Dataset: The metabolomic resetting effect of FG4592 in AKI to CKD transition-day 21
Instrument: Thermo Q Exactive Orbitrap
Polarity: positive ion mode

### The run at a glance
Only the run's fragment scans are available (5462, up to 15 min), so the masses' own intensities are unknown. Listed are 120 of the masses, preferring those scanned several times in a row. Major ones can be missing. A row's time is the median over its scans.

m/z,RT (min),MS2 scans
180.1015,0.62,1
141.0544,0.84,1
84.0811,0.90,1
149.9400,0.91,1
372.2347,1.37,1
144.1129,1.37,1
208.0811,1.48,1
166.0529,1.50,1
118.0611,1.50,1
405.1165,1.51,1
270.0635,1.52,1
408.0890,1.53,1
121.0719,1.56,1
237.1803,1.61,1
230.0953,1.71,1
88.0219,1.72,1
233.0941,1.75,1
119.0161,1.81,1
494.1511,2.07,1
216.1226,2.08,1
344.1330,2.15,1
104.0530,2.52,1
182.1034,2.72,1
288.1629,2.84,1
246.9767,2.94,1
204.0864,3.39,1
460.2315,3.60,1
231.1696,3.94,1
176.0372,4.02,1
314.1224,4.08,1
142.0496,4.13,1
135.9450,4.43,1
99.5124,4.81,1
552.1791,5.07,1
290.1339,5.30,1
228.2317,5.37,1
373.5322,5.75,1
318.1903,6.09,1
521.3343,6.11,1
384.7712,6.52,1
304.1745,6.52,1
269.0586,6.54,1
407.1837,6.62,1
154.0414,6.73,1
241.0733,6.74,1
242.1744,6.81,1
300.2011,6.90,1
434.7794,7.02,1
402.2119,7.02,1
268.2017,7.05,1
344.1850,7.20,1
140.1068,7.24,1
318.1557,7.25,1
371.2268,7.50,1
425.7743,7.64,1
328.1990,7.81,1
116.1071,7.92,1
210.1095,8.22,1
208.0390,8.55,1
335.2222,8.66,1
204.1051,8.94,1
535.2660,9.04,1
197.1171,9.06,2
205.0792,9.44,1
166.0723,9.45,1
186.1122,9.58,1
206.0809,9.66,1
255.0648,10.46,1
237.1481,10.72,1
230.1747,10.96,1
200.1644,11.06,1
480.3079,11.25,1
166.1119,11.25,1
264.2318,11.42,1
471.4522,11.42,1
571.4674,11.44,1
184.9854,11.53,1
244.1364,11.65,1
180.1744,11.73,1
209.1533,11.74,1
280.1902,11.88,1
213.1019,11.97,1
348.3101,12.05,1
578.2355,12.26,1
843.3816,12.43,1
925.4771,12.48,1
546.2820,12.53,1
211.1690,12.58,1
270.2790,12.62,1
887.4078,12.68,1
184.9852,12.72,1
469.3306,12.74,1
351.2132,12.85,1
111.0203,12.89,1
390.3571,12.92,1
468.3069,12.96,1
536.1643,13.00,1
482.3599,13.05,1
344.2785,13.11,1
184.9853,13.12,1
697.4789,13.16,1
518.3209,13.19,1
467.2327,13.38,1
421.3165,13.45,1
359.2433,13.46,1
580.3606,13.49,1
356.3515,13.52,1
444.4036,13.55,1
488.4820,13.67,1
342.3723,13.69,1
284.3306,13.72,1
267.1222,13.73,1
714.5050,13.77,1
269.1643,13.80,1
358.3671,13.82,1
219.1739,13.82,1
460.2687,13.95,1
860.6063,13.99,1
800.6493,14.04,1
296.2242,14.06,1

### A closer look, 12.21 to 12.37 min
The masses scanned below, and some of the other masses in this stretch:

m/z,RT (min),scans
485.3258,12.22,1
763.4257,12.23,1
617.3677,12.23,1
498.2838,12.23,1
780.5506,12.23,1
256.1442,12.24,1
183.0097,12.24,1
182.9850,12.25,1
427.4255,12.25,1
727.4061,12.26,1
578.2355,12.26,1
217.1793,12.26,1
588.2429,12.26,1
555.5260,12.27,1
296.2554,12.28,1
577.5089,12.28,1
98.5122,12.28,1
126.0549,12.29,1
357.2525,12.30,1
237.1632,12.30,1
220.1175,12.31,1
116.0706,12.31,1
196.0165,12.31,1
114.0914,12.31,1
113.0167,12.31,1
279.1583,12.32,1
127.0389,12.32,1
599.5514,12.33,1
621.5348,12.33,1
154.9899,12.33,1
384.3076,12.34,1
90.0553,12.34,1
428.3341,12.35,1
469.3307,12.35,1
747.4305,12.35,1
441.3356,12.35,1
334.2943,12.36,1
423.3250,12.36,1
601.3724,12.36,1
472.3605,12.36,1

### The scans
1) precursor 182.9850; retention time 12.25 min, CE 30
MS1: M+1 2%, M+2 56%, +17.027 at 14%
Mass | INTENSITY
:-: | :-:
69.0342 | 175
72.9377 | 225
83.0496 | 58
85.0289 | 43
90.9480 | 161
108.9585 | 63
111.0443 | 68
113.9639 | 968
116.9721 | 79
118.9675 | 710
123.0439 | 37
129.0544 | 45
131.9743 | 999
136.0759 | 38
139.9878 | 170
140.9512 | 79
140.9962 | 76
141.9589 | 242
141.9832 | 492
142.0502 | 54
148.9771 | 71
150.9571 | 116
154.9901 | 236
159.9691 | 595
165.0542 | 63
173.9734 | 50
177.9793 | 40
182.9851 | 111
Likely inorganic or metal-containing ion. Confidence 0.80.

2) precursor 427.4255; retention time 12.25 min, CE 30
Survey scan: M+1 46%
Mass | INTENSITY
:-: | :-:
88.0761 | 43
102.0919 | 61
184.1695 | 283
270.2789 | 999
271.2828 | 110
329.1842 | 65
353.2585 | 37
Formula candidates: C26H55N2O2+ 0.72. The first would be C26H54N2O2 as [M+H]+. Assuming C26H55N2O2+: peaks explained: 270.2789 C17H36NO+, 184.1695 C11H22NO+, 102.0919 C5H12NO+, 88.0761 C4H10NO+. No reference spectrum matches.

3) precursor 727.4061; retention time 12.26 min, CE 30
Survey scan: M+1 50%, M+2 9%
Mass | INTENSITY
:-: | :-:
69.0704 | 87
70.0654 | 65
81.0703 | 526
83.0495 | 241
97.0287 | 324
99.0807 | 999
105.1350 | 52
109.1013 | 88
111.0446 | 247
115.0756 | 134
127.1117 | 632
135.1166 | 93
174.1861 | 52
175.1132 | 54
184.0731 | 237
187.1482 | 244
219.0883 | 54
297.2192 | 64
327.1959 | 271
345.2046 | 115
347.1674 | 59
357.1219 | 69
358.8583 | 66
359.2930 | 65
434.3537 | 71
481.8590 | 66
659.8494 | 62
Low-mass fragments fit 135.1166 C10H15+, 127.1117 C8H15O+, 115.0756 C6H11O2+, 111.0446 C6H7O2+, 109.1013 C8H13+, 99.0807 C6H11O+, 97.0287 C5H5O2+, 83.0495 C5H7O+, 81.0703 C6H9+, 70.0654 C4H8N+, 69.0704 C5H9+. No formula scored well. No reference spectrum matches.

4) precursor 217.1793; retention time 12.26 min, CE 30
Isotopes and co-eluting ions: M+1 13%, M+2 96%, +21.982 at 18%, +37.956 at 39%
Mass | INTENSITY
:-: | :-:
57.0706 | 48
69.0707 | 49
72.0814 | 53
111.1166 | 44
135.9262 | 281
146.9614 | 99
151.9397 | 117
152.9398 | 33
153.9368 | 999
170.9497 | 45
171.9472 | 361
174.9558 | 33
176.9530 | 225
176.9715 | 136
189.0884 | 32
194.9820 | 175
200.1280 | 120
Best ion formula, uncertain: C12H25O3+. A better scan would help confirm this. Some main peaks are unassigned, so the spectrum may be mixed.

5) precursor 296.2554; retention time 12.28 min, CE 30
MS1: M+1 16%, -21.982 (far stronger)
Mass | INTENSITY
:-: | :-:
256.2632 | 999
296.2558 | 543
[M+Na]+ of C16H35NO2; probably Lauryldiethanolamine, CCCCCCCCCCCCN(CCO)CCO or a near isomer. Confidence 0.80.
Assigned peaks: 256.2632: C16H34NO+ | 296.2558: C16H35NNaO2+ precursor

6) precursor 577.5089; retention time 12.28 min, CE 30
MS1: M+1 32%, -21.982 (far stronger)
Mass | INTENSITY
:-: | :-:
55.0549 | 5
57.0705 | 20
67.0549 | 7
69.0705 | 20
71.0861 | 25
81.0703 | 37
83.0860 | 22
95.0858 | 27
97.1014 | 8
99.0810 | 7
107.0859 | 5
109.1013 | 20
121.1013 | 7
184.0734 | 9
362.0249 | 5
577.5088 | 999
Low-mass fragments fit 121.1013 C9H13+, 109.1013 C8H13+, 107.0859 C8H11+, 99.0810 C6H11O+, 97.1014 C7H13+, 95.0858 C7H11+, 83.0860 C6H11+, 81.0703 C6H9+, 71.0861 C5H11+, 69.0705 C5H9+. No formula scored well. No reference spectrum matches.

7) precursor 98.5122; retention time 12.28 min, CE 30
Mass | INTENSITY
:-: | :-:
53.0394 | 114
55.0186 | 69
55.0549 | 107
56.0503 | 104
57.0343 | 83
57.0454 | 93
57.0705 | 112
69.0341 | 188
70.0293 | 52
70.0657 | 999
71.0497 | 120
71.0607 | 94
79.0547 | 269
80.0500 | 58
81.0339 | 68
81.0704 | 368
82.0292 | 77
No formula scored well. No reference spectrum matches.

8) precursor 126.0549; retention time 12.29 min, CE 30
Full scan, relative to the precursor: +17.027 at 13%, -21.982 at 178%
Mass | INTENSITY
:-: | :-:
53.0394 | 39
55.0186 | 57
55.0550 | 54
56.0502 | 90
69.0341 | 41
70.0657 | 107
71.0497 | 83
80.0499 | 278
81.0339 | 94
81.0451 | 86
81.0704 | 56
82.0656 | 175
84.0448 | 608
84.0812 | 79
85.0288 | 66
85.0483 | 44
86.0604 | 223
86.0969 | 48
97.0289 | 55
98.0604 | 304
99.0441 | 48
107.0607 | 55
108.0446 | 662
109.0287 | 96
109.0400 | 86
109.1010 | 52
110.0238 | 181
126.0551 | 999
Ion C6H8NO2+, likely [M+H]+ of C6H7NO2; structure open. Confidence 0.79.
Assigned peaks: 53.0394: C4H5+ | 55.0186: C3H3O+ | 55.0550: C4H7+ | 56.0502: C3H6N+ | 69.0341: C4H5O+ | 70.0657: C4H8N+ | 71.0497: C4H7O+ | 80.0499: C5H6N+ | 81.0339: C5H5O+ | 82.0656: C5H8N+ | 84.0448: C4H6NO+ | 85.0288: C4H5O2+ | 97.0289: C5H5O2+ | 98.0604: C5H8NO+ | 99.0441: C5H7O2+ | 108.0446: C6H6NO+ | 109.0287: C6H5O2+ | 110.0238: C5H4NO2+ | 126.0551: C6H8NO2+ precursor

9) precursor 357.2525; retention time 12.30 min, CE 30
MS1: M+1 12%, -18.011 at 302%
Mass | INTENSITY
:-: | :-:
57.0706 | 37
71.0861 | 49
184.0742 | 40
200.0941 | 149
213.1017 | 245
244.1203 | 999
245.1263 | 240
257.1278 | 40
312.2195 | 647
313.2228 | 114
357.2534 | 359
Formula candidates: C22H33N2O2+ 0.30. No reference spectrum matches.

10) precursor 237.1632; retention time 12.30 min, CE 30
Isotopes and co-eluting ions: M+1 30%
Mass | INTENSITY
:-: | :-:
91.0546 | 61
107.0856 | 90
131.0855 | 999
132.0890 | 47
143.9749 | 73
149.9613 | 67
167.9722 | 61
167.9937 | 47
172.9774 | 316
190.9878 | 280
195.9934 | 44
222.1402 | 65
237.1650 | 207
Best ion formula, uncertain: C18H21+. The call may need more than this one scan. Confidence 0.79.
Assigned peaks: 91.0546: C7H7+ | 107.0856: C8H11+ | 131.0855: C10H11+ | 237.1650: C18H21+ precursor

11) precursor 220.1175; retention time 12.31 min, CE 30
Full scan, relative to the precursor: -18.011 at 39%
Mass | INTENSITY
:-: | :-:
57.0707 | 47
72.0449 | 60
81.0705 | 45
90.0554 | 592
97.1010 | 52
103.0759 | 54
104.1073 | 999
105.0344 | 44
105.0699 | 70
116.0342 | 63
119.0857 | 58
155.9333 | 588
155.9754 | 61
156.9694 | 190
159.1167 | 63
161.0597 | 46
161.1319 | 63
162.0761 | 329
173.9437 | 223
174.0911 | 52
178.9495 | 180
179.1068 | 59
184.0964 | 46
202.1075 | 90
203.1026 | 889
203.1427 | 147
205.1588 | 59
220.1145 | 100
Ion C9H18NO5+, likely [M+H]+ of C9H17NO5; structure open.

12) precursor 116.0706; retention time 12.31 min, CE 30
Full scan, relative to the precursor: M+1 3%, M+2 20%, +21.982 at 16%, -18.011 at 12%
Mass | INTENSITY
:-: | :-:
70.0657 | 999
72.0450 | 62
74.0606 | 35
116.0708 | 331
Likely Proline, O=C(O)C1CCCN1 (C5H9NO2, [M+H]+). Confidence 0.79.
Assigned peaks: 70.0657: C4H8N+ pyrrolinium (proline/pyrrolidine immonium) | 72.0450: C3H6NO+ | 116.0708: C5H10NO2+ precursor
Possible structures for C5H9NO2 [M+H]+ (probability): Proline, O=C(O)C1CCCN1 0.79 | not listed 0.21

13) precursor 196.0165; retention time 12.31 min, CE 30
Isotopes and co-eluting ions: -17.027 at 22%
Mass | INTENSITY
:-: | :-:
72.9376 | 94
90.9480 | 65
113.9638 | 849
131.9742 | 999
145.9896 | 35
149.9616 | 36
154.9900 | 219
Likely inorganic or metal-containing ion. Confidence 0.80.

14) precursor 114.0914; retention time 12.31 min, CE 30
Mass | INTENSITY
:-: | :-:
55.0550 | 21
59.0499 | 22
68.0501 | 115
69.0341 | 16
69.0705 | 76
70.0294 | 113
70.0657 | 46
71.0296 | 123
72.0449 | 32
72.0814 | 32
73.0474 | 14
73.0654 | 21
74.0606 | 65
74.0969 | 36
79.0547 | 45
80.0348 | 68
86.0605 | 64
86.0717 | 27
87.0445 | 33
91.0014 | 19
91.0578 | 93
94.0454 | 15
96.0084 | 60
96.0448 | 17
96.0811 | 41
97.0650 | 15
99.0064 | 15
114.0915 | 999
Ion C6H12NO+, likely [M+H]+ of C6H11NO; structure open. Confidence 0.77. The spectrum may be mixed.
Assigned peaks: 55.0550: C4H7+ | 59.0499: C3H7O+ | 68.0501: C4H6N+ | 69.0341: C4H5O+ | 69.0705: C5H9+ | 70.0294: C3H4NO+ | 70.0657: C4H8N+ | 72.0449: C3H6NO+ | 72.0814: C4H10N+ | 73.0654: C4H9O+ | 74.0606: C3H8NO+ | 79.0547: C6H7+ | 86.0605: C4H8NO+ | 96.0811: C6H10N+ | 97.0650: C6H9O+ | 114.0915: C6H12NO+ precursor
Possible structures for C6H11NO [M+H]+ (probability): Caprolactam, OC1=NCCCCC1 0.22 | 2-hydroxyhexanenitrile, CCCCC(O)C#N 0.04 | not listed 0.74

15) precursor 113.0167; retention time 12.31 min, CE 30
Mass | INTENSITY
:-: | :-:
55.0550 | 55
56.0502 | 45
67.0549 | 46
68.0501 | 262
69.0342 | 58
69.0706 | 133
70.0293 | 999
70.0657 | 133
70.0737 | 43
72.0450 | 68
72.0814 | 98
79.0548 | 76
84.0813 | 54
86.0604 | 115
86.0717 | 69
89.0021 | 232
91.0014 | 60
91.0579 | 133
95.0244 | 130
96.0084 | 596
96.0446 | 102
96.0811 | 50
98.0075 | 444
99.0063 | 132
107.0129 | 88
No formula scored well. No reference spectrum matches. The spectrum may be mixed.

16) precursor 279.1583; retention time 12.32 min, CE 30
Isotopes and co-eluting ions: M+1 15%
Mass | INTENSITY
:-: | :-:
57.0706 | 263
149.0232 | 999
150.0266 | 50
[M+H]+ of C16H22O4; a weak lead is Dibutyl phthalate, CCCCOC(=O)c1ccccc1C(=O)OCCCC or something close to it. Confidence 0.55. Class: Benzene and substituted derivatives.
Assigned peaks: 57.0706: C4H9+ | 149.0232: C8H5O3+

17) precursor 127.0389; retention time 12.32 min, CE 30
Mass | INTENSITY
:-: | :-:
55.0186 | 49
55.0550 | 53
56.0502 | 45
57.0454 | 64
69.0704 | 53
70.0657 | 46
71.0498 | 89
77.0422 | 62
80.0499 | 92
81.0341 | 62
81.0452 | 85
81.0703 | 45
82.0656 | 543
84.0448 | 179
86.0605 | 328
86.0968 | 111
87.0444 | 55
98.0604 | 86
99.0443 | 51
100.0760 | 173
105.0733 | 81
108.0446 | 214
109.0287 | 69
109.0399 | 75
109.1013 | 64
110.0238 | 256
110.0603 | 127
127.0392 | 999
Low-mass fragments fit 109.0287 C6H5O2+, 99.0443 C5H7O2+, 87.0444 C4H7O2+, 81.0452 C4H5N2+, 81.0341 C5H5O+, 71.0498 C4H7O+. No formula scored well. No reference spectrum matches. The spectrum may be mixed.

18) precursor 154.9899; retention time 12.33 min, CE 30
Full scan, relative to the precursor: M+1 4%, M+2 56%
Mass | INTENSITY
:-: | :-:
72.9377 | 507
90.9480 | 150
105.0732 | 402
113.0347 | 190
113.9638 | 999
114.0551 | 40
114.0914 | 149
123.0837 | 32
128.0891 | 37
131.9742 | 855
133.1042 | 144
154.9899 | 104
Likely inorganic or metal-containing ion. Confidence 0.80.

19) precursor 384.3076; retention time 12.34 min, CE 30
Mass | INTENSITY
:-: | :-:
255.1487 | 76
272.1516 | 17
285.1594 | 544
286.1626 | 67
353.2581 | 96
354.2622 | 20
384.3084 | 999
Ion formula C20H43NNaO4+; adduct and structure open. Another ion of the same compound would help confirm this. The spectrum may be mixed.

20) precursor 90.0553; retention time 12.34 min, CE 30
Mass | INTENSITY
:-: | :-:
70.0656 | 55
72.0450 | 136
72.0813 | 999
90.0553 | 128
Low-mass fragments fit 72.0450 C3H6NO+. No formula scored well. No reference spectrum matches. The spectrum may be mixed.

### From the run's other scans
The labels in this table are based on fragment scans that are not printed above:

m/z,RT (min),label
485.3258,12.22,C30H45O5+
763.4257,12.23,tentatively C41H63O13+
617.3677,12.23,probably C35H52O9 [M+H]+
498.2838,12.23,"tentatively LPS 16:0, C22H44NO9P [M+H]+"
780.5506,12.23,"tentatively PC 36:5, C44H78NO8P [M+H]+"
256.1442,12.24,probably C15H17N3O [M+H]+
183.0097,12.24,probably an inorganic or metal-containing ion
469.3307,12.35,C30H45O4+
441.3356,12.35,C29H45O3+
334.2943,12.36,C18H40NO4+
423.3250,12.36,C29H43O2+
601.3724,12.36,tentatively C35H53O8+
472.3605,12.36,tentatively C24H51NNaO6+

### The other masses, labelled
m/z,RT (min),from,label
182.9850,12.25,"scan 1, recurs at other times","probably an inorganic or metal-containing ion (perhaps background, or a peak's tail)"
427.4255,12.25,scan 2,not assigned
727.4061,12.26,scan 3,not assigned
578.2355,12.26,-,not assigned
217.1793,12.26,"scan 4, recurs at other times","tentatively C12H25O3+ (the spectrum may be mixed) (perhaps background, or a peak's tail)"
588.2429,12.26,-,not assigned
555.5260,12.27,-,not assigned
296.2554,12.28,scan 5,"likely Lauryldiethanolamine or an isomer, C16H35NO2 [M+Na]+, usually a lab contaminant"
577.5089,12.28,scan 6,not assigned
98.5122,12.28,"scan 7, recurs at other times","not assigned (perhaps background, or a peak's tail)"
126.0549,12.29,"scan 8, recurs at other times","probably C6H7NO2 [M+H]+ (perhaps background, or a peak's tail)"
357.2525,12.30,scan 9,not assigned
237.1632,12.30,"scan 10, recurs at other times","tentatively C18H21+ (perhaps background, or a peak's tail)"
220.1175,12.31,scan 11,probably C9H17NO5 [M+H]+
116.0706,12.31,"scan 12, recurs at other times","likely Proline, C5H9NO2 [M+H]+ (perhaps background, or a peak's tail)"
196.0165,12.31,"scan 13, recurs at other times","probably an inorganic or metal-containing ion (perhaps background, or a peak's tail)"
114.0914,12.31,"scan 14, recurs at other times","probably C6H11NO [M+H]+ (the spectrum may be mixed) (perhaps background, or a peak's tail)"
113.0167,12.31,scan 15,not assigned
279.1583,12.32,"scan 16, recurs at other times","tentatively Dibutyl phthalate or an isomer, C16H22O4 [M+H]+, usually a lab contaminant (perhaps background, or a peak's tail)"
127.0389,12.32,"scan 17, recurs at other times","not assigned (perhaps background, or a peak's tail)"
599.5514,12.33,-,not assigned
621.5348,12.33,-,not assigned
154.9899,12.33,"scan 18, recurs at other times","probably an inorganic or metal-containing ion (perhaps background, or a peak's tail)"
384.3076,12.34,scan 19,probably C20H43NNaO4+ (the spectrum may be mixed)
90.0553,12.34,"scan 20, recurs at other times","not assigned (perhaps background, or a peak's tail)"
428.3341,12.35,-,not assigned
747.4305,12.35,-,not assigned